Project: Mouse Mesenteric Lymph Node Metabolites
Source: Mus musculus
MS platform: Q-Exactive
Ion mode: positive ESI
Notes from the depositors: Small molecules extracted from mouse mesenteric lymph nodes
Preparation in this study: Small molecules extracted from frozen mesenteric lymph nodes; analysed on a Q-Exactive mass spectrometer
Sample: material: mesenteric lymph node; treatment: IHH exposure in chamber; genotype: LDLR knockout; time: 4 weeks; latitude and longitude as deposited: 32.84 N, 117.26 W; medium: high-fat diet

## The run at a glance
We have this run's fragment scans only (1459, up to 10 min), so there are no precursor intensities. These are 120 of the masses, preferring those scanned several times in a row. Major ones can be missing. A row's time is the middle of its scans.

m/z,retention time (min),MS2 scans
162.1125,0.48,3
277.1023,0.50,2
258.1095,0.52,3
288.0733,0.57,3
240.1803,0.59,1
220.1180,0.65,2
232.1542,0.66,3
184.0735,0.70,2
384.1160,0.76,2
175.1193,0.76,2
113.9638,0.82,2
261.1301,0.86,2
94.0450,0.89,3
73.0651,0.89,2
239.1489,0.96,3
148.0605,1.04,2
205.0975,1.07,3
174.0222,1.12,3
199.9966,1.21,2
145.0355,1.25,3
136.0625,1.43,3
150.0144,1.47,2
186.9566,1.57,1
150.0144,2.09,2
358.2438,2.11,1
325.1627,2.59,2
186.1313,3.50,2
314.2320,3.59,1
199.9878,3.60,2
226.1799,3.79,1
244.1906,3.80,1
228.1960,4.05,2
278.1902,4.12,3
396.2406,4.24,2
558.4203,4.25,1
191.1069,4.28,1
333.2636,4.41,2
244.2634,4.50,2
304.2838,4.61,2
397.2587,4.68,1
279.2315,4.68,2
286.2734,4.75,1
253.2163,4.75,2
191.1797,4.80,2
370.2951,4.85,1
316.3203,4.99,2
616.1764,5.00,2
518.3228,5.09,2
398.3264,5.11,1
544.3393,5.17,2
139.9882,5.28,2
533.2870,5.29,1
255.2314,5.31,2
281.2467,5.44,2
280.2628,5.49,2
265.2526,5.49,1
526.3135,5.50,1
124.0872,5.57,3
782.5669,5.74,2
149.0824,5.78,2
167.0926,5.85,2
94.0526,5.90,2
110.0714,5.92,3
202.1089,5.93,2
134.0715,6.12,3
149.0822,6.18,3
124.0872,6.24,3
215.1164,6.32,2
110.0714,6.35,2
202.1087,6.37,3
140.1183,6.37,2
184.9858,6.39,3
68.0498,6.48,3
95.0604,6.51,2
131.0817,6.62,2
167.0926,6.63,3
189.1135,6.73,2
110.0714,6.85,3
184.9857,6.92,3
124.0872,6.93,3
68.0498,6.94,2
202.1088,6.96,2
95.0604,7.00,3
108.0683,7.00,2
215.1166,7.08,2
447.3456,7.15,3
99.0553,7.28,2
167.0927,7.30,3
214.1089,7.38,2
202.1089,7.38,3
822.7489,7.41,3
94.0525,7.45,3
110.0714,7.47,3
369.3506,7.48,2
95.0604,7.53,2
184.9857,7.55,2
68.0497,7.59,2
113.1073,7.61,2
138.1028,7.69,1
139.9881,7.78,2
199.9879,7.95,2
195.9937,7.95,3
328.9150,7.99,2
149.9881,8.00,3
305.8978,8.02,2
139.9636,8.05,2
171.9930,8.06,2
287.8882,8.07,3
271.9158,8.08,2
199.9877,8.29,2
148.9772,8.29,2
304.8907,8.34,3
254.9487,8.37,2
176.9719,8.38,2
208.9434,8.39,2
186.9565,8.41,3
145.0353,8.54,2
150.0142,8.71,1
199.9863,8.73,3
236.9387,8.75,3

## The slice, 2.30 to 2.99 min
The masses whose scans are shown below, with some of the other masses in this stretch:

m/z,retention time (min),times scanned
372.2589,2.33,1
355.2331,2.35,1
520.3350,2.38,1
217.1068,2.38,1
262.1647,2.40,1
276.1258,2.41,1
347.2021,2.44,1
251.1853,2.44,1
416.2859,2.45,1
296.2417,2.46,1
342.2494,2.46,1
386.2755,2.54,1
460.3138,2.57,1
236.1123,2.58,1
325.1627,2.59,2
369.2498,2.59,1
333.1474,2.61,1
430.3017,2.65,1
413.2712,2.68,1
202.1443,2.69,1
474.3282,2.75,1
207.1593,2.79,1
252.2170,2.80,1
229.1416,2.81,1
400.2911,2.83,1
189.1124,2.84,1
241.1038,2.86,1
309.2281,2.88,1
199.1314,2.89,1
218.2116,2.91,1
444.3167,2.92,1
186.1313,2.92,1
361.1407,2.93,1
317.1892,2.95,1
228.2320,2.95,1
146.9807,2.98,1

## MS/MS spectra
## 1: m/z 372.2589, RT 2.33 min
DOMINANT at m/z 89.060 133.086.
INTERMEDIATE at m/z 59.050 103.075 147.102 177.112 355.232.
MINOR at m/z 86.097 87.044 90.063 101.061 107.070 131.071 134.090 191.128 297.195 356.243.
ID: C16H38NO8+; most likely C16H34O8 as [M+NH4]+. No structure assigned. (p = 1.00). Likely class: Organooxygen compounds.
Annotated peaks: 59.050: C3H7O+; 87.044: C4H7O2+; 89.060: C4H9O2+; 103.075: C5H11O2+; 133.086: C6H13O3+; 147.102: C7H15O3+; 177.112: C8H17O4+; 191.128: C9H19O4+; 355.232: C16H35O8+
Chance of each structure for C16H34O8 [M+NH4]+: COCCOCCOCCOCCOCCOCCOCCOC: 8%; CC(O)COC(C)COCCOCCOCCOCCOCCO (in silico): 6%; OCCCOCCOCCOCCOCCOCCOCCCO: 4%; none of these: 82%

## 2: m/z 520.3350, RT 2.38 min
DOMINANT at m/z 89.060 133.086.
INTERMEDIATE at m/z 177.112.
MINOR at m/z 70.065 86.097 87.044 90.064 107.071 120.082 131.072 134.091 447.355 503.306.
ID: Composition C22H50NO12+; not identified further. (p = 0.98). Likely class: Organooxygen compounds.
Annotated peaks: 87.044: C4H7O2+; 89.060: C4H9O2+; 133.086: C6H13O3+; 177.112: C8H17O4+; 503.306: C22H47O12+

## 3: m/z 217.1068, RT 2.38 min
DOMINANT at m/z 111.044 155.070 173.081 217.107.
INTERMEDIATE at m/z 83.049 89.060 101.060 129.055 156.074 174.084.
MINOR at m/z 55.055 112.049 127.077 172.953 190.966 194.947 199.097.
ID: [M+H]+ of C10H16O5; best candidate, uncertain: Lactone G (AA-DEG), O=C1CCCCC(=O)OCCOCCO1. (p = 0.63).
Annotated peaks: 55.055: C4H7+; 83.049: C5H7O+; 89.060: C4H9O2+; 101.060: C5H9O2+; 111.044: C6H7O2+; 129.055: C6H9O3+; 155.070: C8H11O3+; 173.081: C8H13O4+; 199.097: C10H15O4+; 217.107: C10H17O5+ (precursor)
Chance of each structure for C10H16O5 [M+H]+: Lactone G (AA-DEG), O=C1CCCCC(=O)OCCOCCO1: 63%; none of these: 37%

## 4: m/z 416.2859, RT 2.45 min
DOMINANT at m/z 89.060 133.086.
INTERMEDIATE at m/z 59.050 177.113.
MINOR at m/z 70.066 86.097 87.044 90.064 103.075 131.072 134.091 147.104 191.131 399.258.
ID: C18H42NO9+; most likely C18H38O9 as [M+NH4]+. No structure assigned. (p = 0.99). Likely class: Organooxygen compounds.
Annotated peaks: 59.050: C3H7O+; 87.044: C4H7O2+; 89.060: C4H9O2+; 103.075: C5H11O2+; 133.086: C6H13O3+; 177.113: C8H17O4+; 399.258: C18H39O9+
Chance of each structure for C18H38O9 [M+NH4]+: CC(O)COC(C)COCCOCCOCCOCCOCCOCCO (in silico): 13%; COCCOCCOCCOCCOCCOCCOCCOCCCO: 5%; COCCOCCOCCOCCOCCOCCOCCOCCOC: 5%; CC(CO)OCC(C)OCCOCCOCCOCCOCCOCCO (in silico): 3%; none of these: 74%

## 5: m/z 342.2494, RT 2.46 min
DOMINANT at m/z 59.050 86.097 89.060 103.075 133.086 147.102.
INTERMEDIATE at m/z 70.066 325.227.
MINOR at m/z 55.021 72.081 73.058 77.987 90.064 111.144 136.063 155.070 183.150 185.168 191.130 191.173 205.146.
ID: Composition C15H36NO7+; not identified further. (p = 1.00). Likely class: Organooxygen compounds.
Annotated peaks: 59.050: C3H7O+; 89.060: C4H9O2+; 103.075: C5H11O2+; 133.086: C6H13O3+; 147.102: C7H15O3+; 155.070: C8H11O3+

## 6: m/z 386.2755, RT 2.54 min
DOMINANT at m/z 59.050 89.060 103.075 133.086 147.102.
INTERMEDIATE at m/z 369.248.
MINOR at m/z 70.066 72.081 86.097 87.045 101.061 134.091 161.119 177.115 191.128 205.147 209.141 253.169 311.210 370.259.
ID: C17H40NO8+; most likely C17H36O8 as [M+NH4]+. No structure assigned. (p = 0.99). Likely class: Organooxygen compounds.
Annotated peaks: 59.050: C3H7O+; 87.045: C4H7O2+; 89.060: C4H9O2+; 101.061: C5H9O2+; 103.075: C5H11O2+; 133.086: C6H13O3+; 147.102: C7H15O3+; 191.128: C9H19O4+; 369.248: C17H37O8+

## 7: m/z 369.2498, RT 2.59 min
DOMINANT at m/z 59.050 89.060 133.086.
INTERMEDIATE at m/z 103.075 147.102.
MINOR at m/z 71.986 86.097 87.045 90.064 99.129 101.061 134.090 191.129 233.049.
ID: Appears at about the same time as scan 6, and the two masses fit one molecule, C17H36O8, as [M+NH4]+ there and [M+H]+ here. The ion is then C17H37O8+.
Annotated peaks: 59.050: C3H7O+; 87.045: C4H7O2+; 89.060: C4H9O2+; 103.075: C5H11O2+; 133.086: C6H13O3+; 147.102: C7H15O3+; 191.129: C9H19O4+

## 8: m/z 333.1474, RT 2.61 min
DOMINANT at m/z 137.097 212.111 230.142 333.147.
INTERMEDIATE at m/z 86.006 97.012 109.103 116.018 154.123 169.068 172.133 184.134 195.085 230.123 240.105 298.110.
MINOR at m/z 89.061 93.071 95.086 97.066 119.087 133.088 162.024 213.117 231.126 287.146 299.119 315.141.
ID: C14H25N2O5S+; most likely C14H24N2O5S as [M+H]+. No structure assigned. (p = 0.91). Likely class: Carboxylic acids and derivatives.
Annotated peaks: 86.006: C3H4NS+; 89.061: C4H9O2+; 93.071: C7H9+; 95.086: C7H11+; 97.012: C5H5S+; 97.066: C6H9O+; 137.097: C9H13O+; 154.123: C9H16NO+; 162.024: C8H6N2S+•; 169.068: C9H13OS+; 172.133: C9H18NO2+; 184.134: C10H18NO2+; 195.085: C11H15OS+; 212.111: C11H18NOS+; 230.142: C14H18N2O+•; 240.105: C12H18NO2S+; 298.110: C14H20NO4S+; 299.119: C14H21NO4S+•; 333.147: C14H25N2O5S+ (precursor)
Chance of each structure for C14H24N2O5S [M+H]+: O=C(O)CCCCCCCC1NC(C(=O)NCC(=O)O)CS1 (in silico): 17%; none of these: 83%

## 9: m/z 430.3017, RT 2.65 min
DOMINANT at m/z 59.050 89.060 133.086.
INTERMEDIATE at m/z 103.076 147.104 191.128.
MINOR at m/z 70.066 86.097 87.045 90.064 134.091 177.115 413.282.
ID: Composition C19H44NO9+; not identified further. (p = 0.99). Likely class: Organooxygen compounds.
Annotated peaks: 59.050: C3H7O+; 87.045: C4H7O2+; 89.060: C4H9O2+; 103.076: C5H11O2+; 133.086: C6H13O3+; 191.128: C9H19O4+

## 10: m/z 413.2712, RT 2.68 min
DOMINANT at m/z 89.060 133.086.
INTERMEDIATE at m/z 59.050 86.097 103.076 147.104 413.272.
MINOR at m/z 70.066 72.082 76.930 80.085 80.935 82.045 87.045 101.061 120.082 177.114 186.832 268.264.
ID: Fragments with one fitting formula: 103.076 C5H11O2+, 101.061 C5H9O2+, 89.060 C4H9O2+, 86.097 C5H12N+, 72.082 C4H10N+, 70.066 C4H8N+, 59.050 C3H7O+. Commonly read as 89.060 (polyethylene glycol unit), though other structures fit. Formula: undetermined. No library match.

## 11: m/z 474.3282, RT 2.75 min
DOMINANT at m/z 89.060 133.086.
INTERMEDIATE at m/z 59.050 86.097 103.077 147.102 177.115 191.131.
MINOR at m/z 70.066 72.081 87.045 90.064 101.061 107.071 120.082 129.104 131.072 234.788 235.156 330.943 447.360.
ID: C21H48NO10+; most likely C21H44O10 as [M+NH4]+. No structure assigned. (p = 0.98). Likely class: Organooxygen compounds.
Annotated peaks: 59.050: C3H7O+; 87.045: C4H7O2+; 89.060: C4H9O2+; 133.086: C6H13O3+; 147.102: C7H15O3+; 177.115: C11H15NO+•; 191.131: C12H17NO+•
Chance of each structure for C21H44O10 [M+NH4]+: CCOCCOCCOCCOCCOCCOCCOCCOCCOCCOC: 12%; none of these: 88%

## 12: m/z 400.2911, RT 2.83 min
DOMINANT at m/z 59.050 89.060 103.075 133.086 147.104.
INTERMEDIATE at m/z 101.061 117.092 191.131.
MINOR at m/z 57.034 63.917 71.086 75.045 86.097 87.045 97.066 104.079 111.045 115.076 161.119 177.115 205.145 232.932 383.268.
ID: Composition C18H42NO8+; not identified further. (p = 0.99). Likely class: Organooxygen compounds.
Annotated peaks: 59.050: C3H7O+; 71.086: C5H11+; 87.045: C4H7O2+; 89.060: C4H9O2+; 103.075: C5H11O2+; 115.076: C6H11O2+; 117.092: C6H13O2+; 133.086: C6H13O3+; 191.131: C12H17NO+•

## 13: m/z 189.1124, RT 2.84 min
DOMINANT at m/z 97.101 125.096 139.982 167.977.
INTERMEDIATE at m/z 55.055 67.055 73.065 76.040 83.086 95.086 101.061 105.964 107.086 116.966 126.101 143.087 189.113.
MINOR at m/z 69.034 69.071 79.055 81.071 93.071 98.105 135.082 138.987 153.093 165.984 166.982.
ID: C9H17O4+; most likely C9H16O4 as [M+H]+. No structure assigned. (p = 0.92). Likely class: Fatty Acyls.
Annotated peaks: 55.055: C4H7+; 67.055: C5H7+; 69.071: C5H9+; 73.065: C4H9O+; 79.055: C6H7+; 83.086: C6H11+; 93.071: C7H9+; 95.086: C7H11+; 97.101: C7H13+; 101.061: C5H9O2+; 107.086: C8H11+; 125.096: C8H13O+; 189.113: C9H17O4+ (precursor)
Chance of each structure for C9H16O4 [M+H]+: Azelaic acid, O=C(O)CCCCCCCC(=O)O: 48%; 3-ethylheptanedioic acid, CCC(CCCC(=O)O)CC(=O)O: 3%; 3,4-dimethylheptanedioic acid, CC(CCC(=O)O)C(C)CC(=O)O: 3%; none of these: 46%

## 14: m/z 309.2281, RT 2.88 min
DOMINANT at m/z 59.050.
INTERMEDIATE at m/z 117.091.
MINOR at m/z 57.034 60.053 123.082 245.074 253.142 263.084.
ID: C15H33O6+; most likely C15H32O6 as [M+H]+. No structure assigned. (p = 0.97). Likely class: Organooxygen compounds.
Annotated peaks: 57.034: C3H5O+; 59.050: C3H7O+; 117.091: C6H13O2+
Chance of each structure for C15H32O6 [M+H]+: PPG (5), CC(O)COC(C)COC(C)COC(C)COC(C)CO: 28%; CC(O)COCC(C)OC(C)COCC(C)OC(C)CO: 8%; CC(O)COC(C)COCC(C)OCC(C)OCC(C)O: 4%; OCCCOCCCOCCCOCCCOCCCO: 3%; none of these: 57%

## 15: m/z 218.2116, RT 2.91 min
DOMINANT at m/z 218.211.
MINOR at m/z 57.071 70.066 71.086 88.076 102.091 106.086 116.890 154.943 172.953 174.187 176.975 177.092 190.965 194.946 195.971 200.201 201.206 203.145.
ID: Composition C12H28NO2+; not identified further. (p = 0.98).
Annotated peaks: 57.071: C4H9+; 71.086: C5H11+; 200.201: C12H26NO+; 218.211: C12H28NO2+ (precursor)

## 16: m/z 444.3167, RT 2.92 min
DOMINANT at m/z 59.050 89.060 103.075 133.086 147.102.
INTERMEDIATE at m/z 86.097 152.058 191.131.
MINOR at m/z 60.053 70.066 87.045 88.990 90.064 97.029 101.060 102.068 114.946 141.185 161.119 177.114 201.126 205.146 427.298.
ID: C20H46NO9+; most likely C20H42O9 as [M+NH4]+. No structure assigned. (p = 0.97). Likely class: Organooxygen compounds.
Annotated peaks: 59.050: C3H7O+; 87.045: C4H7O2+; 89.060: C4H9O2+; 101.060: C5H9O2+; 103.075: C5H11O2+; 133.086: C6H13O3+; 147.102: C7H15O3+; 191.131: C12H17NO+•

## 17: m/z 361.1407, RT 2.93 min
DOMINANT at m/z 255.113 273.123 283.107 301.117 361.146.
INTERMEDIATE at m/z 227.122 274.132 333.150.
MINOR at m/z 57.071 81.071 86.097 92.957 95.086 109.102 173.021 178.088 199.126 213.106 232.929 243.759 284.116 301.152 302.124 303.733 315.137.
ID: C18H21N2O6+; most likely C18H20N2O6 as [M+H]+. No structure assigned. (p = 0.95).
Annotated peaks: 57.071: C4H9+; 95.086: C7H11+; 109.102: C8H13+; 255.113: C15H15N2O2+; 273.123: C15H17N2O3+; 274.132: C15H18N2O3+•; 283.107: C16H15N2O3+; 301.117: C16H17N2O4+
Chance of each structure for C18H20N2O6 [M+H]+: CC1=C(CCC(=O)O)C(=Cc2[nH]c(C=O)c(C)c2CCC(=O)O)NC1=O (in silico): 9%; Cc1c(-c2[nH]c(C=O)c(CCC(=O)O)c2C)[nH]c(C=O)c1CCC(=O)O (in silico): 3%; Cc1c(C=O)[nH]c(-c2[nH]c(C=O)c(C)c2CCC(=O)O)c1CCC(=O)O (in silico): 3%; none of these: 85%

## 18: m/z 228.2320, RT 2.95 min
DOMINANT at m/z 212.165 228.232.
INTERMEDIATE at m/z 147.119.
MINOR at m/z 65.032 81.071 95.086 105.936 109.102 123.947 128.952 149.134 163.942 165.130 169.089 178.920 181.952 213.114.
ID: Best ion formula, uncertain: C14H30NO+. A better scan would help confirm this.

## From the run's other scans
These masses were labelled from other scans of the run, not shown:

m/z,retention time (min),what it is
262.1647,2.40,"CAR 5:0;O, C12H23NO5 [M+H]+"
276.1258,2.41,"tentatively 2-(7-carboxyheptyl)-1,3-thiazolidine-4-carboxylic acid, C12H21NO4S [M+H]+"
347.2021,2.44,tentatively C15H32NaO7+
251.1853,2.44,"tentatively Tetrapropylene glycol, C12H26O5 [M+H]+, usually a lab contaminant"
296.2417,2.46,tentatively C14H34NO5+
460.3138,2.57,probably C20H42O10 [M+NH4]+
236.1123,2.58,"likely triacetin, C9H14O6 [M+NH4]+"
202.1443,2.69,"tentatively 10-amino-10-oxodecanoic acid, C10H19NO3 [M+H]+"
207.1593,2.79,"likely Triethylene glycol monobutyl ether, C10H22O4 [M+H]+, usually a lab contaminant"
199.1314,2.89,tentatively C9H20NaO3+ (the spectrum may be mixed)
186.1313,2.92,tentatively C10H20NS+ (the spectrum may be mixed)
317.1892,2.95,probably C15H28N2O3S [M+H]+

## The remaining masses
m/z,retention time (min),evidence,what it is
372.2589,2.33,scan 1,probably C16H34O8 [M+NH4]+
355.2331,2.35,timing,probably [M+H]+ of the molecule that gives 372.2589 (C16H34O8)
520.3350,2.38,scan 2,C22H50NO12+
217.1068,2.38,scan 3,"tentatively Lactone G (AA-DEG), C10H16O5 [M+H]+, usually a lab contaminant"
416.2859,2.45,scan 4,probably C18H38O9 [M+NH4]+
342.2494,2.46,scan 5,C15H36NO7+
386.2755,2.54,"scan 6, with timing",probably [M+NH4]+ of the molecule that gives 369.2498 (C17H36O8)
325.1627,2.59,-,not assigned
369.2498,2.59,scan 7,probably C17H36O8 [M+H]+
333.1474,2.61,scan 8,probably C14H24N2O5S [M+H]+
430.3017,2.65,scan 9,C19H44NO9+
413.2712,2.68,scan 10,not assigned
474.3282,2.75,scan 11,probably C21H44O10 [M+NH4]+
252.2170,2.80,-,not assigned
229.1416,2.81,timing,"probably [M+Na]+ of the molecule that gives 207.1593 (likely Triethylene glycol monobutyl ether), usually a lab contaminant"
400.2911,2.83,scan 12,C18H42NO8+
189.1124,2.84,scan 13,probably C9H16O4 [M+H]+
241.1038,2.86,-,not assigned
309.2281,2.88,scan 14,probably C15H32O6 [M+H]+
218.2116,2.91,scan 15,C12H28NO2+
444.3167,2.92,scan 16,probably C20H42O9 [M+NH4]+
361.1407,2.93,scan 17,probably C18H20N2O6 [M+H]+
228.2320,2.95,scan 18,tentatively C14H30NO+
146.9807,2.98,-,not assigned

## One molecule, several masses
- At 2.33 min, 2 masses probably come from one molecule, C16H34O8: 372.2589 [M+NH4]+ and 355.2331 [M+H]+.
- At 2.59 min, 2 masses probably come from one molecule, C17H36O8: 369.2498 [M+H]+ and 386.2755 [M+NH4]+.
- At 2.79 min, 2 masses probably come from one molecule, likely Triethylene glycol monobutyl ether (C10H22O4), usually a lab contaminant: 207.1593 [M+H]+ and 229.1416 [M+Na]+.